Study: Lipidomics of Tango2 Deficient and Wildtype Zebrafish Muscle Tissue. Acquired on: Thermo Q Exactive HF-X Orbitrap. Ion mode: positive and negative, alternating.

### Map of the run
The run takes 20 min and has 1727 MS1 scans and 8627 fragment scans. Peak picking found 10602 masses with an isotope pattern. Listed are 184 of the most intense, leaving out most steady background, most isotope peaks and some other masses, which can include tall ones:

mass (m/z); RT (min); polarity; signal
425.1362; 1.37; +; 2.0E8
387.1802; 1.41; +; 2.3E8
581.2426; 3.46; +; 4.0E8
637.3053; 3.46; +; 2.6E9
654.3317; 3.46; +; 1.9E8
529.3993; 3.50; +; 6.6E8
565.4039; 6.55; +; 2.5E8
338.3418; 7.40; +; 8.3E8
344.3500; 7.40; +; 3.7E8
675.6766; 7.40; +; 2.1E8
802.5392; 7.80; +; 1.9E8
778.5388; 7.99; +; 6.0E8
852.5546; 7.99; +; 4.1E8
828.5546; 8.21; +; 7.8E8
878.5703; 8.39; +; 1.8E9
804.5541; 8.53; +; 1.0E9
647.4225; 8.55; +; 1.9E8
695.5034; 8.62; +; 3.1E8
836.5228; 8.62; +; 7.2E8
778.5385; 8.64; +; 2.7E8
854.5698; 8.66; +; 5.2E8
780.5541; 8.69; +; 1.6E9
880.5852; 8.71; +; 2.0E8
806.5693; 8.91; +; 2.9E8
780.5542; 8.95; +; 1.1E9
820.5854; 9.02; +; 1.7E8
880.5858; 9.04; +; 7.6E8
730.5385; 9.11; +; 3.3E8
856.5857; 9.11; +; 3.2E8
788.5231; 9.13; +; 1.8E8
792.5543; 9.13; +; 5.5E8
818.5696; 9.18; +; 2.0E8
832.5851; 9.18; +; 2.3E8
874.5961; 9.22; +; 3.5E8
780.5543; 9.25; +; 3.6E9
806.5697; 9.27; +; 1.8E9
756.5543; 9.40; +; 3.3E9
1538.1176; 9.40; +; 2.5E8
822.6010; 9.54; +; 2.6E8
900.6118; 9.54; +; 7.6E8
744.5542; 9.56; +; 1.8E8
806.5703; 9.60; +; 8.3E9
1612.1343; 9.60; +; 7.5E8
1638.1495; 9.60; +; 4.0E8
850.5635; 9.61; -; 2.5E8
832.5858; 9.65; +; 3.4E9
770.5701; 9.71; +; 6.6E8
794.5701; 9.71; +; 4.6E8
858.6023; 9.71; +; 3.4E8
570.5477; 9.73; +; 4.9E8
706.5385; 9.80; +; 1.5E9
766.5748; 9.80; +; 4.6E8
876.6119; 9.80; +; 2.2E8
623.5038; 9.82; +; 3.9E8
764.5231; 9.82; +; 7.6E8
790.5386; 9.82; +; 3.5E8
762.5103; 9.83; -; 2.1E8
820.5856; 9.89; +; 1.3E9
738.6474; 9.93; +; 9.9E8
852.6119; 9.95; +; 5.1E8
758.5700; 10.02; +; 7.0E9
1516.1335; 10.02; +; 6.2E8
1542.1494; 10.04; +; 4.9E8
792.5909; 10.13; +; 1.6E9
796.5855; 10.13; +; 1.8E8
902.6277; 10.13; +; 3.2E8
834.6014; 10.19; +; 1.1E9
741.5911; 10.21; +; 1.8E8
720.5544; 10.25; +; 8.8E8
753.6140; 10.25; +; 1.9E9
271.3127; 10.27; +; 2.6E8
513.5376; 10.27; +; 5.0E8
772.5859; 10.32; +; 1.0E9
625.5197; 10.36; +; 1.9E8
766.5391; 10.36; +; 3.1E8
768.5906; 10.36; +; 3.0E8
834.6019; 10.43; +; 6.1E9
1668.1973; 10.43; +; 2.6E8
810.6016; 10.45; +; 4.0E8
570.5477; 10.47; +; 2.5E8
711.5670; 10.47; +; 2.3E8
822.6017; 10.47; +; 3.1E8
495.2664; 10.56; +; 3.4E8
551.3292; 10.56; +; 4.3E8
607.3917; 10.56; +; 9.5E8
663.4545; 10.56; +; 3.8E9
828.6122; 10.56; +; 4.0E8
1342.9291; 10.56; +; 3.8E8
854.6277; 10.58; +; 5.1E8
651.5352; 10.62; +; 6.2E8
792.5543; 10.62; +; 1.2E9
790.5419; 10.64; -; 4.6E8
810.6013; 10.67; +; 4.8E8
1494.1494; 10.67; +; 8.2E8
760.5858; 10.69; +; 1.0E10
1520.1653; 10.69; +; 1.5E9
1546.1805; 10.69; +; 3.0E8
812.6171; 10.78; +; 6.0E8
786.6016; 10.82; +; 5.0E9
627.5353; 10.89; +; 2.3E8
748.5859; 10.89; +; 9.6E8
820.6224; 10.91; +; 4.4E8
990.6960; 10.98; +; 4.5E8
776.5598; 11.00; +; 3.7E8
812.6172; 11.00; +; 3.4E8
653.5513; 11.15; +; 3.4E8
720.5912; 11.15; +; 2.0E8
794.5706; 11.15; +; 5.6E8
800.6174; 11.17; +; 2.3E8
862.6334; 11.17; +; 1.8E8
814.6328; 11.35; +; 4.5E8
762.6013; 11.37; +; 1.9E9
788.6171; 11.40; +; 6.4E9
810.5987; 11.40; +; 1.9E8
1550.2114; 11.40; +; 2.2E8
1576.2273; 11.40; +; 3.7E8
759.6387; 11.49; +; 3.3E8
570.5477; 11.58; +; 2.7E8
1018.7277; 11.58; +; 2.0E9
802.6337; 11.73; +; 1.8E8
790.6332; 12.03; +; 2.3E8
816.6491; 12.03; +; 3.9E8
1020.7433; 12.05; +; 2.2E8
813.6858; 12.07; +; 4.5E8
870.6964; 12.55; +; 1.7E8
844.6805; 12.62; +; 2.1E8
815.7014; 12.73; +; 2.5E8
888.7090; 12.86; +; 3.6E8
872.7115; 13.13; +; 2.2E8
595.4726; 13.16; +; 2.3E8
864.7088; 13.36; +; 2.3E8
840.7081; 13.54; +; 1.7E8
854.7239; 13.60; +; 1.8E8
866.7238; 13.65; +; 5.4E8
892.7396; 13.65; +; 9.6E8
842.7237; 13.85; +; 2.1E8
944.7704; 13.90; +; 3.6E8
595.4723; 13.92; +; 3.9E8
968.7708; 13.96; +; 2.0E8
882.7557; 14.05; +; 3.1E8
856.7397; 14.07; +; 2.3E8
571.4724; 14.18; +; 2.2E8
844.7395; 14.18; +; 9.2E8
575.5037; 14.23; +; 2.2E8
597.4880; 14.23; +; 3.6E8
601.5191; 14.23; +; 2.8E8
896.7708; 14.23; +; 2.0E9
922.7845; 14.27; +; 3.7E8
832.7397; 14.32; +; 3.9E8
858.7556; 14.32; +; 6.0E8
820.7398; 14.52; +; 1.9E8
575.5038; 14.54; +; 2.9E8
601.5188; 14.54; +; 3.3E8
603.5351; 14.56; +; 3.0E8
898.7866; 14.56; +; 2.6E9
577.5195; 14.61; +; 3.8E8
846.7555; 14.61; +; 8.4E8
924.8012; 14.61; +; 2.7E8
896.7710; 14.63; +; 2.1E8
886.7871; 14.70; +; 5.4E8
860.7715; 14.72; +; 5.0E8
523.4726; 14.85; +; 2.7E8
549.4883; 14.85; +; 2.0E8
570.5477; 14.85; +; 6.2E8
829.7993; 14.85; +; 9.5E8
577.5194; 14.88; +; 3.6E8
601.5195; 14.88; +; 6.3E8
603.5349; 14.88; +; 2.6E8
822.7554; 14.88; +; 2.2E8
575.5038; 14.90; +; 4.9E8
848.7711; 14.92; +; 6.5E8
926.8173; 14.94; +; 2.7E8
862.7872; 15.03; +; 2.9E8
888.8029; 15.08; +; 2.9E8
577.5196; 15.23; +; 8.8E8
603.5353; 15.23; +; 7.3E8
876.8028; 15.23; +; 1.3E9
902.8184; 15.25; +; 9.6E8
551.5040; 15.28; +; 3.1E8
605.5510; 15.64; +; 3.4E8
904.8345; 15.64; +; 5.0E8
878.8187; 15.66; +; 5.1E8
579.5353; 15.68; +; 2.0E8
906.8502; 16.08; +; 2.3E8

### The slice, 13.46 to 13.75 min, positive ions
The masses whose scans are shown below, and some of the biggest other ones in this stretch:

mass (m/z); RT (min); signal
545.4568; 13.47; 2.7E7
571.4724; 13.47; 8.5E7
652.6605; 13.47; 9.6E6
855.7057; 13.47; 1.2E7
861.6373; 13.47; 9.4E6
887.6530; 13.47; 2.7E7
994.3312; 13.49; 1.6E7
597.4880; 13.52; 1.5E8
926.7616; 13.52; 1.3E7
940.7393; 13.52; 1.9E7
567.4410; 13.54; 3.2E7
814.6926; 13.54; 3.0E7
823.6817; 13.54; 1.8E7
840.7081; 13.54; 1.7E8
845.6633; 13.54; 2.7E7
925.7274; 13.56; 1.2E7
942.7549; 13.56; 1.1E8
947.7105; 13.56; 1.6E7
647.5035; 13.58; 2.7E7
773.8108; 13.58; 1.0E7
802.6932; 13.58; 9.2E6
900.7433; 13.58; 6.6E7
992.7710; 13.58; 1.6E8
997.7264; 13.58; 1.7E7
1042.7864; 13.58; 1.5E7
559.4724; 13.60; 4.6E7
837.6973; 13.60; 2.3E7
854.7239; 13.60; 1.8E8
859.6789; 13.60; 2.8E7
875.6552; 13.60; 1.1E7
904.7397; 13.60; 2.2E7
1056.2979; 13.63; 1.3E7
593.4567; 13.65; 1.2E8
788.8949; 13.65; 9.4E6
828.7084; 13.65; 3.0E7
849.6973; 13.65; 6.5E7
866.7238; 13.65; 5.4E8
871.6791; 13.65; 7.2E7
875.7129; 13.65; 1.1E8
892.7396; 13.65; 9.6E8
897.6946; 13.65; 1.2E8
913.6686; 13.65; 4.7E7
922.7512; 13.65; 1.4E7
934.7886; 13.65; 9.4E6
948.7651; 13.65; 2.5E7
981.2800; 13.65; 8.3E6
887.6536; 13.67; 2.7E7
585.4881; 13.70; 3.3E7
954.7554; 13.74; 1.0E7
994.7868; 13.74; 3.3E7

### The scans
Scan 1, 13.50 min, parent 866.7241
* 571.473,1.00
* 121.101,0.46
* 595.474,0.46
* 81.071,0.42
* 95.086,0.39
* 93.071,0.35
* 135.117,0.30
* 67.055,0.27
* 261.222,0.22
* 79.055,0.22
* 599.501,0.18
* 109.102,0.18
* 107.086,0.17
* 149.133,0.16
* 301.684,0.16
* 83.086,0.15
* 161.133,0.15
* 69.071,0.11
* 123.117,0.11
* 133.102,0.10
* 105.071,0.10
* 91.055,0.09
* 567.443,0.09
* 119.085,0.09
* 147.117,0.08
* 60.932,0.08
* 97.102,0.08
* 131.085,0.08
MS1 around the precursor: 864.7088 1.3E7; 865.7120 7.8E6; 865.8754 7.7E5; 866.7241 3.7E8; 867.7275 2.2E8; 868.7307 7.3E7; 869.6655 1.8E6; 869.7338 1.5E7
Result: Lipid: TG 52:7 (C55H92O6, [M+NH4]+). Only the total of carbons and double bonds is known.
Peak formulas, by exact mass: 67.055 C5H7+; 69.071 C5H9+; 79.055 C6H7+; 81.071 C6H9+; 83.086 C6H11+; 91.055 C7H7+; 93.071 C7H9+; 95.086 C7H11+; 97.102 C7H13+; 105.071 C8H9+; 107.086 C8H11+; 109.102 C8H13+; 119.085 C9H11+; 121.101 C9H13+; 123.117 C9H15+; 131.085 C10H11+; 133.102 C10H13+; 135.117 C10H15+; 147.117 C11H15+; 149.133 C11H17+; 161.133 C12H17+; 261.222 C18H29O+; 567.443 C37H59O4+; 571.473 C37H63O4+; 595.474 C39H63O4+

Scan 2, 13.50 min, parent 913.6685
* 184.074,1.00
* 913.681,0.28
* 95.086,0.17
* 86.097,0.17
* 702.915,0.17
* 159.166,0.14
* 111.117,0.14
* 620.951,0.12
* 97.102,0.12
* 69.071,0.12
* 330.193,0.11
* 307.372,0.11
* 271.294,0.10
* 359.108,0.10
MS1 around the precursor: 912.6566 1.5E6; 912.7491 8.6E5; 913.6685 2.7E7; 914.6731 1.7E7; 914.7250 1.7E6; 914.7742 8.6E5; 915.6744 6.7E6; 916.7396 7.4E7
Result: Low-mass fragments fit 111.117 C8H15+, 97.102 C7H13+, 95.086 C7H11+, 86.097 C5H12N+, 69.071 C5H9+.

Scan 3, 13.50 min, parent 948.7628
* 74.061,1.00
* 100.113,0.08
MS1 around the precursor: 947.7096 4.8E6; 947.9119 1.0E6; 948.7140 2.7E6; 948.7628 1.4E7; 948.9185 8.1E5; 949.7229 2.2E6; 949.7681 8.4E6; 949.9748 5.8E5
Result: Low-mass fragments fit 100.113 C6H14N+, 74.061 C3H8NO+.

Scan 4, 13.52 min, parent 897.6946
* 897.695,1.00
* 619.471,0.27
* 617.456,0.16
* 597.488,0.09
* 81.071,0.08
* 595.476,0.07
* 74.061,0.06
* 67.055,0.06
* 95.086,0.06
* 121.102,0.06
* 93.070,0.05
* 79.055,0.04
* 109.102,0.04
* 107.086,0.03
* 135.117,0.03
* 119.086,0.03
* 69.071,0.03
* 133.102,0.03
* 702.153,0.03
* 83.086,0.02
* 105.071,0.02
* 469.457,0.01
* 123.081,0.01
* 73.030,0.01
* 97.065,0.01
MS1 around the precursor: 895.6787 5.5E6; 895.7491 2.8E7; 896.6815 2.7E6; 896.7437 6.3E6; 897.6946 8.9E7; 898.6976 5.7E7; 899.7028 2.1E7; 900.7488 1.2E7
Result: C57H94NaO6+; most likely C57H94O6 as [M+Na]+. No structure assigned. Confidence 0.93.
Peak formulas, by exact mass: 67.055 C5H7+; 69.071 C5H9+; 79.055 C6H7+; 81.071 C6H9+; 83.086 C6H11+; 93.070 C7H9+; 95.086 C7H11+; 97.065 C6H9O+; 105.071 C8H9+; 107.086 C8H11+; 109.102 C8H13+; 119.086 C9H11+; 121.102 C9H13+; 123.081 C8H11O+; 133.102 C10H13+; 135.117 C10H15+; 595.476 C39H63O4+; 619.471 C39H64NaO4+; 897.695 C57H94NaO6+ precursor

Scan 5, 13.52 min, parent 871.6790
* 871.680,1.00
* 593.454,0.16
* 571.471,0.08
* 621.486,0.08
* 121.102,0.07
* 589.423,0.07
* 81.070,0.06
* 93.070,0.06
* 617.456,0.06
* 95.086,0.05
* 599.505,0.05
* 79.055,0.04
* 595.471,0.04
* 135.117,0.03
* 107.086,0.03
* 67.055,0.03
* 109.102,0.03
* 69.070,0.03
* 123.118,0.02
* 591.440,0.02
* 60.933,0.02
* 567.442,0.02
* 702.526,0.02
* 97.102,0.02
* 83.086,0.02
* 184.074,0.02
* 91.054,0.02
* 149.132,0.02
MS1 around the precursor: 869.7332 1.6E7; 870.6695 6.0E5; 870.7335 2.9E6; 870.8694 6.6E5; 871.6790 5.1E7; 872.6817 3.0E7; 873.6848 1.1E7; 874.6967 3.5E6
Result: Elutes with scan 1, and the two masses fit one molecule, C55H92O6, as [M+NH4]+ there and [M+Na]+ here. That would make the ion C55H92NaO6+.
Peak formulas, by exact mass: 67.055 C5H7+; 69.070 C5H9+; 79.055 C6H7+; 81.070 C6H9+; 83.086 C6H11+; 91.054 C7H7+; 93.070 C7H9+; 95.086 C7H11+; 97.102 C7H13+; 107.086 C8H11+; 109.102 C8H13+; 121.102 C9H13+; 123.118 C9H15+; 135.117 C10H15+; 149.132 C11H17+; 571.471 C35H64NaO4+; 589.423 C37H58NaO4+; 593.454 C37H62NaO4+; 621.486 C39H66NaO4+; 702.526 C44H71NaO5+•; 871.680 C55H92NaO6+ precursor

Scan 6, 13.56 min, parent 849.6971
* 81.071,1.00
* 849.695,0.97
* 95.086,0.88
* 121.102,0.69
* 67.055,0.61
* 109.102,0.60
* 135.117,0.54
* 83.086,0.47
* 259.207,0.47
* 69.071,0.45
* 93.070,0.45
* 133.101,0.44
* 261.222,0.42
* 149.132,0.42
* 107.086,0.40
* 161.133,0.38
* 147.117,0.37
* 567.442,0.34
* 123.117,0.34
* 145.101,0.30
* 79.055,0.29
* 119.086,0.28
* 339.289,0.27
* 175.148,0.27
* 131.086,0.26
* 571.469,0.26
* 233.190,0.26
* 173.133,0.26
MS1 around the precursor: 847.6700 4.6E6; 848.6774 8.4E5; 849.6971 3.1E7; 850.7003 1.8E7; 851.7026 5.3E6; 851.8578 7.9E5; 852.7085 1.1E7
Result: Comes out with scan 1, and the two masses fit one molecule, C55H92O6, as [M+NH4]+ there and [M+H]+ here. That would make the ion C55H93O6+.
Peak formulas, by exact mass: 67.055 C5H7+; 69.071 C5H9+; 79.055 C6H7+; 81.071 C6H9+; 83.086 C6H11+; 93.070 C7H9+; 95.086 C7H11+; 107.086 C8H11+; 109.102 C8H13+; 119.086 C9H11+; 121.102 C9H13+; 123.117 C9H15+; 131.086 C10H11+; 133.101 C10H13+; 135.117 C10H15+; 145.101 C11H13+; 147.117 C11H15+; 149.132 C11H17+; 161.133 C12H17+; 173.133 C13H17+; 175.148 C13H19+; 233.190 C16H25O+; 259.207 C18H27O+; 261.222 C18H29O+; 567.442 C37H59O4+; 849.695 C55H93O6+ precursor

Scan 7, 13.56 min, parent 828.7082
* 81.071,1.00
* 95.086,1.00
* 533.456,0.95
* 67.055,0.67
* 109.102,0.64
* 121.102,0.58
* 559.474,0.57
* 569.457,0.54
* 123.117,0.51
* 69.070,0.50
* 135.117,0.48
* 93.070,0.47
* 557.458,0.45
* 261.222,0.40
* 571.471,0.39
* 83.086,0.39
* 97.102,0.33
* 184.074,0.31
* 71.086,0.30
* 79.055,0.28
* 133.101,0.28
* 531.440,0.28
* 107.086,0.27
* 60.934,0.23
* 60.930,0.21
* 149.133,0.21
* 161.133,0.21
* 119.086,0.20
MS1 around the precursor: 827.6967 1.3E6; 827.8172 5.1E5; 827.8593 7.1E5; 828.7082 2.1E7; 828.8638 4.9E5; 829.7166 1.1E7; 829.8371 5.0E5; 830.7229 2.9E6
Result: Level 3: TG 49:5 | C52H90O6 | [M+NH4]+.
Peak formulas, by exact mass: 67.055 C5H7+; 69.070 C5H9+; 71.086 C5H11+; 79.055 C6H7+; 81.071 C6H9+; 83.086 C6H11+; 93.070 C7H9+; 95.086 C7H11+; 97.102 C7H13+; 107.086 C8H11+; 109.102 C8H13+; 119.086 C9H11+; 121.102 C9H13+; 123.117 C9H15+; 133.101 C10H13+; 135.117 C10H15+; 149.133 C11H17+; 161.133 C12H17+; 261.222 C18H29O+; 557.458 C36H61O4+; 559.474 C36H63O4+; 569.457 C37H61O4+

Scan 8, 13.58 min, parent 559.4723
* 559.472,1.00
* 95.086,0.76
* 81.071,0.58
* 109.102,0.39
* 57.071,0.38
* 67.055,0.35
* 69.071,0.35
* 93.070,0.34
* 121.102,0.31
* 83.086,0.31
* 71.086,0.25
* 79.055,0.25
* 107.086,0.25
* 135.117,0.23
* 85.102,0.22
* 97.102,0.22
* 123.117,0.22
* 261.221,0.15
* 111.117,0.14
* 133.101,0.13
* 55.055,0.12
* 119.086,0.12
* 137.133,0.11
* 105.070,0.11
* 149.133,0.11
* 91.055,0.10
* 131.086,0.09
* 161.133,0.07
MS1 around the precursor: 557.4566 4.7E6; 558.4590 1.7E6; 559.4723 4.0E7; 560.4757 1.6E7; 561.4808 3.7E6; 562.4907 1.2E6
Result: Appears at about the same time as scan 7, which has this ion among its fragments, so it may be a piece broken off in the ion source. From this scan alone: Ion formula probably C36H63O4+. Confidence 0.82.
Peak formulas, by exact mass: 55.055 C4H7+; 57.071 C4H9+; 67.055 C5H7+; 69.071 C5H9+; 71.086 C5H11+; 79.055 C6H7+; 81.071 C6H9+; 83.086 C6H11+; 85.102 C6H13+; 91.055 C7H7+; 93.070 C7H9+; 95.086 C7H11+; 97.102 C7H13+; 105.070 C8H9+; 107.086 C8H11+; 109.102 C8H13+; 111.117 C8H15+; 119.086 C9H11+; 121.102 C9H13+; 123.117 C9H15+; 131.086 C10H11+; 133.101 C10H13+; 135.117 C10H15+; 137.133 C10H17+; 149.133 C11H17+; 161.133 C12H17+; 261.221 C18H29O+; 559.472 C36H63O4+ precursor

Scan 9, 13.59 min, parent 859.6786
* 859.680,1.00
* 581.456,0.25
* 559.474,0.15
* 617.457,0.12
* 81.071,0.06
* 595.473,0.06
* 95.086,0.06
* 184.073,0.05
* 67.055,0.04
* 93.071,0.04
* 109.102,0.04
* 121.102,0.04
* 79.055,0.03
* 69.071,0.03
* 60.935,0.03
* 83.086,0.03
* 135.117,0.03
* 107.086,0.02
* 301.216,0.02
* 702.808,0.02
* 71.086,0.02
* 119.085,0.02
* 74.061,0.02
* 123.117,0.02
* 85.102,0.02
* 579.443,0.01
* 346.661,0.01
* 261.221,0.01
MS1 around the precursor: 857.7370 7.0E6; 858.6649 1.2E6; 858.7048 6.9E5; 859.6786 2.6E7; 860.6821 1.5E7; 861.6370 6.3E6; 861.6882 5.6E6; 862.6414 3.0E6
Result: Ion formula probably C54H92NaO6+.
Peak formulas, by exact mass: 67.055 C5H7+; 69.071 C5H9+; 71.086 C5H11+; 79.055 C6H7+; 81.071 C6H9+; 83.086 C6H11+; 85.102 C6H13+; 93.071 C7H9+; 95.086 C7H11+; 107.086 C8H11+; 109.102 C8H13+; 119.085 C9H11+; 121.102 C9H13+; 123.117 C9H15+; 135.117 C10H15+; 617.457 C39H62NaO4+; 859.680 C54H92NaO6+ precursor

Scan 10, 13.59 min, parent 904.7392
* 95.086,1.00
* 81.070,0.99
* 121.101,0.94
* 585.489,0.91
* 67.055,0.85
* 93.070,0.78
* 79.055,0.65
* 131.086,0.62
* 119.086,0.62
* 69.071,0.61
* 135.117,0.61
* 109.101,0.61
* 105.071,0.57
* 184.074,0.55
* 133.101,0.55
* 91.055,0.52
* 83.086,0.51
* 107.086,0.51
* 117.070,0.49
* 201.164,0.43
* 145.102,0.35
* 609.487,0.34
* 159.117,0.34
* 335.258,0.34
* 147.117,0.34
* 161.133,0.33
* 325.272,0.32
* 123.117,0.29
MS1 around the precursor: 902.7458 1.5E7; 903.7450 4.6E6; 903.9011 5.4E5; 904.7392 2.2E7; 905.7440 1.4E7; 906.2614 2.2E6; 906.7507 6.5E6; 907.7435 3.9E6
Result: Formula only (level 4): ion C58H98NO6+; adduct uncertain.
Peak formulas, by exact mass: 67.055 C5H7+; 69.071 C5H9+; 79.055 C6H7+; 81.070 C6H9+; 83.086 C6H11+; 91.055 C7H7+; 93.070 C7H9+; 95.086 C7H11+; 105.071 C8H9+; 107.086 C8H11+; 109.101 C8H13+; 117.070 C9H9+; 119.086 C9H11+; 121.101 C9H13+; 123.117 C9H15+; 131.086 C10H11+; 133.101 C10H13+; 135.117 C10H15+; 145.102 C11H13+; 147.117 C11H15+; 159.117 C12H15+; 161.133 C12H17+; 201.164 C15H21+; 335.258 C21H35O3+; 585.489 C38H65O4+

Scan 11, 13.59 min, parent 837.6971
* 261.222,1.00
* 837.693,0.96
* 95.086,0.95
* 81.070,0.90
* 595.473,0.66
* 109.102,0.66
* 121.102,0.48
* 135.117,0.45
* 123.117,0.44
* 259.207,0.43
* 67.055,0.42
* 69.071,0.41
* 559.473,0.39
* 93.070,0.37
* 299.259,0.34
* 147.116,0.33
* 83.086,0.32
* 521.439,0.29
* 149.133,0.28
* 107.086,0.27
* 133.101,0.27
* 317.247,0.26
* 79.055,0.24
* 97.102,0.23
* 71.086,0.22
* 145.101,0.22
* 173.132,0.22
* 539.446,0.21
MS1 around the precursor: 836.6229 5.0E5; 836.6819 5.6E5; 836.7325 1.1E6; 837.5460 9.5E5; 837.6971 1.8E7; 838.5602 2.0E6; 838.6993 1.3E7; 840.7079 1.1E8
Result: Appears at about the same time as scan 9, and together they fit one molecule, C54H92O6, as [M+Na]+ there and [M+H]+ here. Going by this scan only: Low-mass fragments fit 173.132 C13H17+, 149.133 C11H17+, 145.101 C11H13+, 135.117 C10H15+, 133.101 C10H13+, 123.117 C9H15+, 121.102 C9H13+, 109.102 C8H13+, 107.086 C8H11+, 97.102 C7H13+, 95.086 C7H11+, 93.070 C7H9+, 83.086 C6H11+, 81.070 C6H9+, 79.055 C6H7+, 71.086 C5H11+, 69.071 C5H9+, 67.055 C5H7+.

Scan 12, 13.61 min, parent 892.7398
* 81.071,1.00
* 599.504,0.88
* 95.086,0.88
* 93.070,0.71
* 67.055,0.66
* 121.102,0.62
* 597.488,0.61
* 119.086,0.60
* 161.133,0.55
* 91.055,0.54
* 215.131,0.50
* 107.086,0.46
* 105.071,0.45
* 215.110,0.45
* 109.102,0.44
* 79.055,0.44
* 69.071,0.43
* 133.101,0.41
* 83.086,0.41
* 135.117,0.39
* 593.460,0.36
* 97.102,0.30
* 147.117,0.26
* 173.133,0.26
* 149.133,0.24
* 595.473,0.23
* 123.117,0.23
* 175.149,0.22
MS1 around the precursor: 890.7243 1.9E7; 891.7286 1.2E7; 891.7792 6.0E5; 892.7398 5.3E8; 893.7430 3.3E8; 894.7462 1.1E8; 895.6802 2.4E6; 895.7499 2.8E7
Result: Appears at about the same time as scan 4, and the two masses fit one molecule, C57H94O6, as [M+Na]+ there and [M+NH4]+ here. The ion is then C57H98NO6+.
Peak formulas, by exact mass: 67.055 C5H7+; 69.071 C5H9+; 79.055 C6H7+; 81.071 C6H9+; 83.086 C6H11+; 91.055 C7H7+; 93.070 C7H9+; 95.086 C7H11+; 97.102 C7H13+; 105.071 C8H9+; 107.086 C8H11+; 109.102 C8H13+; 119.086 C9H11+; 121.102 C9H13+; 123.117 C9H15+; 133.101 C10H13+; 135.117 C10H15+; 147.117 C11H15+; 149.133 C11H17+; 161.133 C12H17+; 173.133 C13H17+; 175.149 C13H19+; 215.131 C14H17NO+•; 593.460 C39H61O4+; 595.473 C39H63O4+; 597.488 C39H65O4+; 599.504 C39H67O4+

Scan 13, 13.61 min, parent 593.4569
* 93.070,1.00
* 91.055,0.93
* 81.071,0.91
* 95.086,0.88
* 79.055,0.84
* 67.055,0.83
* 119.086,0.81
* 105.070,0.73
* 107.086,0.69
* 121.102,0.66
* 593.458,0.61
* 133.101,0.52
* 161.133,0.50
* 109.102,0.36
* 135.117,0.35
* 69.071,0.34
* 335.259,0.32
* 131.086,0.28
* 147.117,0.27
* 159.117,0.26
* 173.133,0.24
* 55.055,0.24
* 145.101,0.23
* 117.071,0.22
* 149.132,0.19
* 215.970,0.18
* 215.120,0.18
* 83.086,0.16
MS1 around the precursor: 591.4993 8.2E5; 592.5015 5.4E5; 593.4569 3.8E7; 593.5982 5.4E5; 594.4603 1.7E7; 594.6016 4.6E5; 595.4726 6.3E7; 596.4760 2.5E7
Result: Composition C39H61O4+; not identified further. Confidence 0.91.
Peak formulas, by exact mass: 55.055 C4H7+; 67.055 C5H7+; 69.071 C5H9+; 79.055 C6H7+; 81.071 C6H9+; 83.086 C6H11+; 91.055 C7H7+; 93.070 C7H9+; 95.086 C7H11+; 105.070 C8H9+; 107.086 C8H11+; 109.102 C8H13+; 117.071 C9H9+; 119.086 C9H11+; 121.102 C9H13+; 131.086 C10H11+; 133.101 C10H13+; 135.117 C10H15+; 145.101 C11H13+; 147.117 C11H15+; 149.132 C11H17+; 159.117 C12H15+; 161.133 C12H17+; 173.133 C13H17+; 335.259 C21H35O3+; 593.458 C39H61O4+ precursor

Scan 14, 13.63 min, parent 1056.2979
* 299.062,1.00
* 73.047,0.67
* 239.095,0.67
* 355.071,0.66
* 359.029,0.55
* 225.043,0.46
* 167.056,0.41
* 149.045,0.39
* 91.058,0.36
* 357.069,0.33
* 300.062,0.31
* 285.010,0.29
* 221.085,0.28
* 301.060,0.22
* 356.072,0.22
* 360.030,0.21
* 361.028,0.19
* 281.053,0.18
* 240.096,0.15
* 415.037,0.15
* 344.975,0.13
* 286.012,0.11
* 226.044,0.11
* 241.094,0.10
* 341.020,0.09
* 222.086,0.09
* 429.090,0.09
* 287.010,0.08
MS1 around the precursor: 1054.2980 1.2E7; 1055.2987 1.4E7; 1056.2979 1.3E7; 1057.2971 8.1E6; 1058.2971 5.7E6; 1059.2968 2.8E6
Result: No annotation.

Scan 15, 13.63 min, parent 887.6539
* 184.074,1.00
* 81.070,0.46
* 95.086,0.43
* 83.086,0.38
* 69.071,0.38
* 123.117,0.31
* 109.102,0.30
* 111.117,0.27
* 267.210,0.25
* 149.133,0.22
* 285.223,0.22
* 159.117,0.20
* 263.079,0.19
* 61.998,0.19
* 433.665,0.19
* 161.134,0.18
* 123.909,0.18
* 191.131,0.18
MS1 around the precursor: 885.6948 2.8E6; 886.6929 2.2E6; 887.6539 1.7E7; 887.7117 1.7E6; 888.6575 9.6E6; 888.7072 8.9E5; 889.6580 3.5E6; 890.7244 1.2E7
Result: Appears at about the same time as scan 1, and together they fit one molecule, C55H92O6, as [M+NH4]+ there and [M+K]+ here. Going by this scan only: Low-mass fragments fit 161.134 C12H17+, 159.117 C12H15+, 149.133 C11H17+, 123.117 C9H15+, 111.117 C8H15+, 109.102 C8H13+, 95.086 C7H11+, 83.086 C6H11+, 81.070 C6H9+, 69.071 C5H9+.

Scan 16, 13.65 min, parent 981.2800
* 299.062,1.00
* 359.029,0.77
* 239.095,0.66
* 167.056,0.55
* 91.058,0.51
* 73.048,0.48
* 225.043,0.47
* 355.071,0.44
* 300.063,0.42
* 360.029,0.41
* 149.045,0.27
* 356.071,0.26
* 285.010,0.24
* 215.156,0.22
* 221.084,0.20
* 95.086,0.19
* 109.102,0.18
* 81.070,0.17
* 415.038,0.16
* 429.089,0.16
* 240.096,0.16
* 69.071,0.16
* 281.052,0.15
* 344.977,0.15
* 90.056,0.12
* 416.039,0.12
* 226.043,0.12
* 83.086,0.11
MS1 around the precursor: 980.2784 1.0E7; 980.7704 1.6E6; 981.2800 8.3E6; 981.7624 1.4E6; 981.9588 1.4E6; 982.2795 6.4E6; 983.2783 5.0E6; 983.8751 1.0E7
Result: Low-mass fragments fit 109.102 C8H13+, 95.086 C7H11+, 90.056 C3H8NO2+, 83.086 C6H11+, 81.070 C6H9+, 69.071 C5H9+.

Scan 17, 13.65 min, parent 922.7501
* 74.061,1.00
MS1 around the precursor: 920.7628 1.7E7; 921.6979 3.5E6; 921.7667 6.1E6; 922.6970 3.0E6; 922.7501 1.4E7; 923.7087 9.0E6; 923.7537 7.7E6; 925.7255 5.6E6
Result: Ion formula probably C58H100NO7+. Another ion of the same compound would help confirm this. Confidence 0.52.
Peak formulas, by exact mass: 74.061 C3H8NO+

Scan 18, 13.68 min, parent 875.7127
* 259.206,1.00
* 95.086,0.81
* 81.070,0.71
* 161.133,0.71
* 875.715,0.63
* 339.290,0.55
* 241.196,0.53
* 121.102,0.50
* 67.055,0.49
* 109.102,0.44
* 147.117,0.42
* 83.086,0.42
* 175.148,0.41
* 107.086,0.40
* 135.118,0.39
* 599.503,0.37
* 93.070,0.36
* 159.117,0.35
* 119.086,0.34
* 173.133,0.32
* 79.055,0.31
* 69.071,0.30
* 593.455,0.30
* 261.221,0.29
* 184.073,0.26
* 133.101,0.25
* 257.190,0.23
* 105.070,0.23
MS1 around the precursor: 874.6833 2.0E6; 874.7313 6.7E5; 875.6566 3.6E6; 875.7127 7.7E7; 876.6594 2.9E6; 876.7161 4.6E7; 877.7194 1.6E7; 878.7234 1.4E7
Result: Appears at about the same time as scan 4, and together they fit one molecule, C57H94O6, as [M+Na]+ there and [M+H]+ here. The ion is then C57H95O6+.
Peak formulas, by exact mass: 67.055 C5H7+; 69.071 C5H9+; 79.055 C6H7+; 81.070 C6H9+; 83.086 C6H11+; 93.070 C7H9+; 95.086 C7H11+; 105.070 C8H9+; 107.086 C8H11+; 109.102 C8H13+; 119.086 C9H11+; 121.102 C9H13+; 133.101 C10H13+; 135.118 C10H15+; 147.117 C11H15+; 159.117 C12H15+; 161.133 C12H17+; 173.133 C13H17+; 175.148 C13H19+; 241.196 C18H25+; 259.206 C18H27O+; 261.221 C18H29O+; 339.290 C21H39O3+; 599.503 C39H67O4+; 875.715 C57H95O6+ precursor

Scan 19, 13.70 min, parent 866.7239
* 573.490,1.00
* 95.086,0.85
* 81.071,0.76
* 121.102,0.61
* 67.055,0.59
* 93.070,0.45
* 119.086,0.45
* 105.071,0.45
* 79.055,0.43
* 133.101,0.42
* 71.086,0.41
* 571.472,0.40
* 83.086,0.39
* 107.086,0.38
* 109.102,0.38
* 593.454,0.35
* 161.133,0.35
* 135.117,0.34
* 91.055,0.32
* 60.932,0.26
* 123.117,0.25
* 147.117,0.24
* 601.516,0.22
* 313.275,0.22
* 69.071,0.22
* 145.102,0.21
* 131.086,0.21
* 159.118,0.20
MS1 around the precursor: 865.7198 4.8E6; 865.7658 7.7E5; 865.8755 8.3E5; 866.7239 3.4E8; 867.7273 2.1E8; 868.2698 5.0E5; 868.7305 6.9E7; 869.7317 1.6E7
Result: Ion formula probably C55H96NO6+.
Peak formulas, by exact mass: 67.055 C5H7+; 69.071 C5H9+; 71.086 C5H11+; 79.055 C6H7+; 81.071 C6H9+; 83.086 C6H11+; 91.055 C7H7+; 93.070 C7H9+; 95.086 C7H11+; 105.071 C8H9+; 107.086 C8H11+; 109.102 C8H13+; 119.086 C9H11+; 121.102 C9H13+; 123.117 C9H15+; 131.086 C10H11+; 133.101 C10H13+; 135.117 C10H15+; 145.102 C11H13+; 147.117 C11H15+; 159.118 C12H15+; 161.133 C12H17+; 313.275 C19H37O3+; 571.472 C37H63O4+; 573.490 C37H65O4+

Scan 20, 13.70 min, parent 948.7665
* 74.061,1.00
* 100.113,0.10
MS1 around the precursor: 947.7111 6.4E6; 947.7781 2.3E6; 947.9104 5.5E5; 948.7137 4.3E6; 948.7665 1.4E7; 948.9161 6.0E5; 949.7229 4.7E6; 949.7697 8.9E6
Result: Low-mass fragments fit 100.113 C6H14N+, 74.061 C3H8NO+.

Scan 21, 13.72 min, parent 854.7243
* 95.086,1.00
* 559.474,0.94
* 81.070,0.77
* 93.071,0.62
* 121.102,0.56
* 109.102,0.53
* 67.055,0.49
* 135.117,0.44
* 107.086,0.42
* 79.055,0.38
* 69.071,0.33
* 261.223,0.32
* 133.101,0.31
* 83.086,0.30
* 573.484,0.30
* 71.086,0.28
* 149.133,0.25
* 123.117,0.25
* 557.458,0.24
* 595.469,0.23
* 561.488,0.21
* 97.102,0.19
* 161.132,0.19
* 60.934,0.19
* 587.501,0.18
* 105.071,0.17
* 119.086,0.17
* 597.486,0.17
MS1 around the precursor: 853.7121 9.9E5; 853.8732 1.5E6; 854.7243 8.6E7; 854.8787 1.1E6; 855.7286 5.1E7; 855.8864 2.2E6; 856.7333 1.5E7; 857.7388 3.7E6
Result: Appears at about the same time as scan 9, and together they fit one molecule, C54H92O6, as [M+Na]+ there and [M+NH4]+ here. Level 3: TG 51:6 | C54H92O6 | [M+NH4]+. Only the total of carbons and double bonds is known.
Peak formulas, by exact mass: 67.055 C5H7+; 69.071 C5H9+; 71.086 C5H11+; 79.055 C6H7+; 81.070 C6H9+; 83.086 C6H11+; 93.071 C7H9+; 95.086 C7H11+; 97.102 C7H13+; 105.071 C8H9+; 107.086 C8H11+; 109.102 C8H13+; 119.086 C9H11+; 121.102 C9H13+; 123.117 C9H15+; 133.101 C10H13+; 135.117 C10H15+; 149.133 C11H17+; 161.132 C12H17+; 261.223 C18H29O+; 557.458 C36H61O4+; 559.474 C36H63O4+; 561.488 C36H65O4+

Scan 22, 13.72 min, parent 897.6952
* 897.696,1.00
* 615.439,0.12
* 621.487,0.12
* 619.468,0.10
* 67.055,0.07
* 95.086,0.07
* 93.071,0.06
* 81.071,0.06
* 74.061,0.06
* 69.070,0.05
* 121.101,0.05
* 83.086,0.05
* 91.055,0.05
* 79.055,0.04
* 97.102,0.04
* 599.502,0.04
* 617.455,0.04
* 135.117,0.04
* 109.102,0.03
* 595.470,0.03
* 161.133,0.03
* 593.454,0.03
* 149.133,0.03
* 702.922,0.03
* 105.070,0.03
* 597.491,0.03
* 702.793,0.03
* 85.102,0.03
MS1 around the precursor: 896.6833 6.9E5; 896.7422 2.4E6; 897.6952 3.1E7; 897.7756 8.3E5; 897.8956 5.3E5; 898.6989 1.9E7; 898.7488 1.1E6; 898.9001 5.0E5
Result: Ion formula probably C57H94NaO6+.
Peak formulas, by exact mass: 67.055 C5H7+; 69.070 C5H9+; 79.055 C6H7+; 81.071 C6H9+; 83.086 C6H11+; 85.102 C6H13+; 91.055 C7H7+; 93.071 C7H9+; 95.086 C7H11+; 97.102 C7H13+; 105.070 C8H9+; 109.102 C8H13+; 121.101 C9H13+; 135.117 C10H15+; 149.133 C11H17+; 161.133 C12H17+; 593.454 C37H62NaO4+; 595.470 C37H64NaO4+; 599.502 C37H68NaO4+; 615.439 C39H60NaO4+; 617.455 C39H62NaO4+; 897.696 C57H94NaO6+ precursor

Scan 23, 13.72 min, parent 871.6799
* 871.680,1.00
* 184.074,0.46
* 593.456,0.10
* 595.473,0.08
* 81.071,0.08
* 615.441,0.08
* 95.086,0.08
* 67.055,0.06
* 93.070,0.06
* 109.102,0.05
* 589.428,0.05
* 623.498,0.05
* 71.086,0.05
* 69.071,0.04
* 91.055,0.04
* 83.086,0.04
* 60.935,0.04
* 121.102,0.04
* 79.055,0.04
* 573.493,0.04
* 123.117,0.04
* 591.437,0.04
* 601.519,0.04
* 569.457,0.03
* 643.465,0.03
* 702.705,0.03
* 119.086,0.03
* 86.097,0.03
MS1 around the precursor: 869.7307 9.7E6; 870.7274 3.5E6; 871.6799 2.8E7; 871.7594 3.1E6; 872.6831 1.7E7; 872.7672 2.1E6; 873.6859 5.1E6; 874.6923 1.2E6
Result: This mass peaks at the same time as that of scan 1, and the two masses fit one molecule, C55H92O6, as [M+NH4]+ there and [M+Na]+ here. Without that clue: Low-mass fragments fit 123.117 C9H15+, 121.102 C9H13+, 119.086 C9H11+, 109.102 C8H13+, 95.086 C7H11+, 93.070 C7H9+, 91.055 C7H7+, 86.097 C5H12N+, 83.086 C6H11+, 81.071 C6H9+, 79.055 C6H7+, 71.086 C5H11+, 69.071 C5H9+, 67.055 C5H7+.

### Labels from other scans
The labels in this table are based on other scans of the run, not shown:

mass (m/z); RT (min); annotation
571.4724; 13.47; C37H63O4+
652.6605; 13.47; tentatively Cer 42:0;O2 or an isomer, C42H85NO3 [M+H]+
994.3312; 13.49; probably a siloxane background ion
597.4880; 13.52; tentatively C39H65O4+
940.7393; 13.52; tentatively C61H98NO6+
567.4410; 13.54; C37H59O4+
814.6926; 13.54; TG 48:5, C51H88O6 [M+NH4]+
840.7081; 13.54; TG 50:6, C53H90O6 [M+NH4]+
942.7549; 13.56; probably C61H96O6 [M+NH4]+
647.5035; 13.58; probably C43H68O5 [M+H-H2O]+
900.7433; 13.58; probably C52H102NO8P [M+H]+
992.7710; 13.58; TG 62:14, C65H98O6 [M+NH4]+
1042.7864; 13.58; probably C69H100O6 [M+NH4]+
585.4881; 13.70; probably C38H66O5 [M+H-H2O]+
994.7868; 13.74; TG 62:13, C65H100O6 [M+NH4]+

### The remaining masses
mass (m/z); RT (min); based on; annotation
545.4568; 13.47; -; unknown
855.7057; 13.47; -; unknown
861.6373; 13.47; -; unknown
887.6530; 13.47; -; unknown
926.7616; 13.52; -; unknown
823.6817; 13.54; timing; probably [M+H]+ of the molecule that gives 840.7081 (TG 50:6)
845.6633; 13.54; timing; probably [M+Na]+ of the molecule that gives 840.7081 (TG 50:6)
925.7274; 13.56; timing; probably [M+H]+ of the molecule that gives 942.7549 (C61H96O6)
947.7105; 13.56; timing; probably [M+Na]+ of the molecule that gives 942.7549 (C61H96O6)
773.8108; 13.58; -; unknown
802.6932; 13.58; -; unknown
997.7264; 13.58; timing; probably [M+Na]+ of the molecule that gives 992.7710 (TG 62:14)
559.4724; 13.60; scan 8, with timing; C36H63O4+, probably an in-source fragment of the molecule that gives 854.7239 (TG 51:6)
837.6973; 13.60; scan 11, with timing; probably [M+H]+ of the molecule that gives 854.7239 (TG 51:6)
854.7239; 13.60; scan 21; TG 51:6, C54H92O6 [M+NH4]+
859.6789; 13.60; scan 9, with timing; probably [M+Na]+ of the molecule that gives 854.7239 (TG 51:6)
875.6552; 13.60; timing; probably [M+K]+ of the molecule that gives 854.7239 (TG 51:6)
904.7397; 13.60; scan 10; C58H98NO6+
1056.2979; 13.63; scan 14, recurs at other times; unknown (perhaps background, or a peak's tail)
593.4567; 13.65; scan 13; C39H61O4+
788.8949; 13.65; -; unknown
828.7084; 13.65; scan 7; TG 49:5, C52H90O6 [M+NH4]+
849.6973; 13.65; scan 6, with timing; probably [M+H]+ of the molecule that gives 866.7238 (TG 52:7)
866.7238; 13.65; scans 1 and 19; TG 52:7, C55H92O6 [M+NH4]+
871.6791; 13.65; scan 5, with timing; probably [M+Na]+ of the molecule that gives 866.7238 (TG 52:7)
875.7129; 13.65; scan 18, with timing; probably [M+H]+ of the molecule that gives 897.6946 (C57H94O6)
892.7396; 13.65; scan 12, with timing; probably [M+NH4]+ of the molecule that gives 897.6946 (C57H94O6)
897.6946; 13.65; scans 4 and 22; probably C57H94O6 [M+Na]+
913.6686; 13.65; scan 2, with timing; probably [M+K]+ of the molecule that gives 897.6946 (C57H94O6)
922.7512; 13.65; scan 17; tentatively C58H100NO7+
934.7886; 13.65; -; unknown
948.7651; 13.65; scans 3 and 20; unknown
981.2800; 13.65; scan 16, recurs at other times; unknown (perhaps background, or a peak's tail)
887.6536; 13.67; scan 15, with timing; probably [M+K]+ of the molecule that gives 866.7238 (TG 52:7)
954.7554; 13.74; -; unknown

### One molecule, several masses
- At 13.54 min, 3 masses probably come from one molecule, TG 50:6 (C53H90O6): 840.7081 [M+NH4]+, 823.6817 [M+H]+ and 845.6633 [M+Na]+.
- At 13.56 min, 3 masses probably come from one molecule, C61H96O6: 942.7549 [M+NH4]+, 925.7274 [M+H]+ and 947.7105 [M+Na]+.
- At 13.58 min, 2 masses probably come from one molecule, TG 62:14 (C65H98O6): 992.7710 [M+NH4]+ and 997.7264 [M+Na]+.
- At 13.60 min, 5 masses probably come from one molecule, TG 51:6 (C54H92O6): 854.7239 [M+NH4]+, 837.6973 [M+H]+, 859.6789 [M+Na]+, 875.6552 [M+K]+ and 559.4724 fragment.
- At 13.65 min, 4 masses probably come from one molecule, TG 52:7 (C55H92O6): 866.7238 [M+NH4]+, 849.6973 [M+H]+, 871.6791 [M+Na]+ and 887.6536 [M+K]+.
- At 13.65 min, 4 masses probably come from one molecule, C57H94O6: 897.6946 [M+Na]+, 875.7129 [M+H]+, 892.7396 [M+NH4]+ and 913.6686 [M+K]+.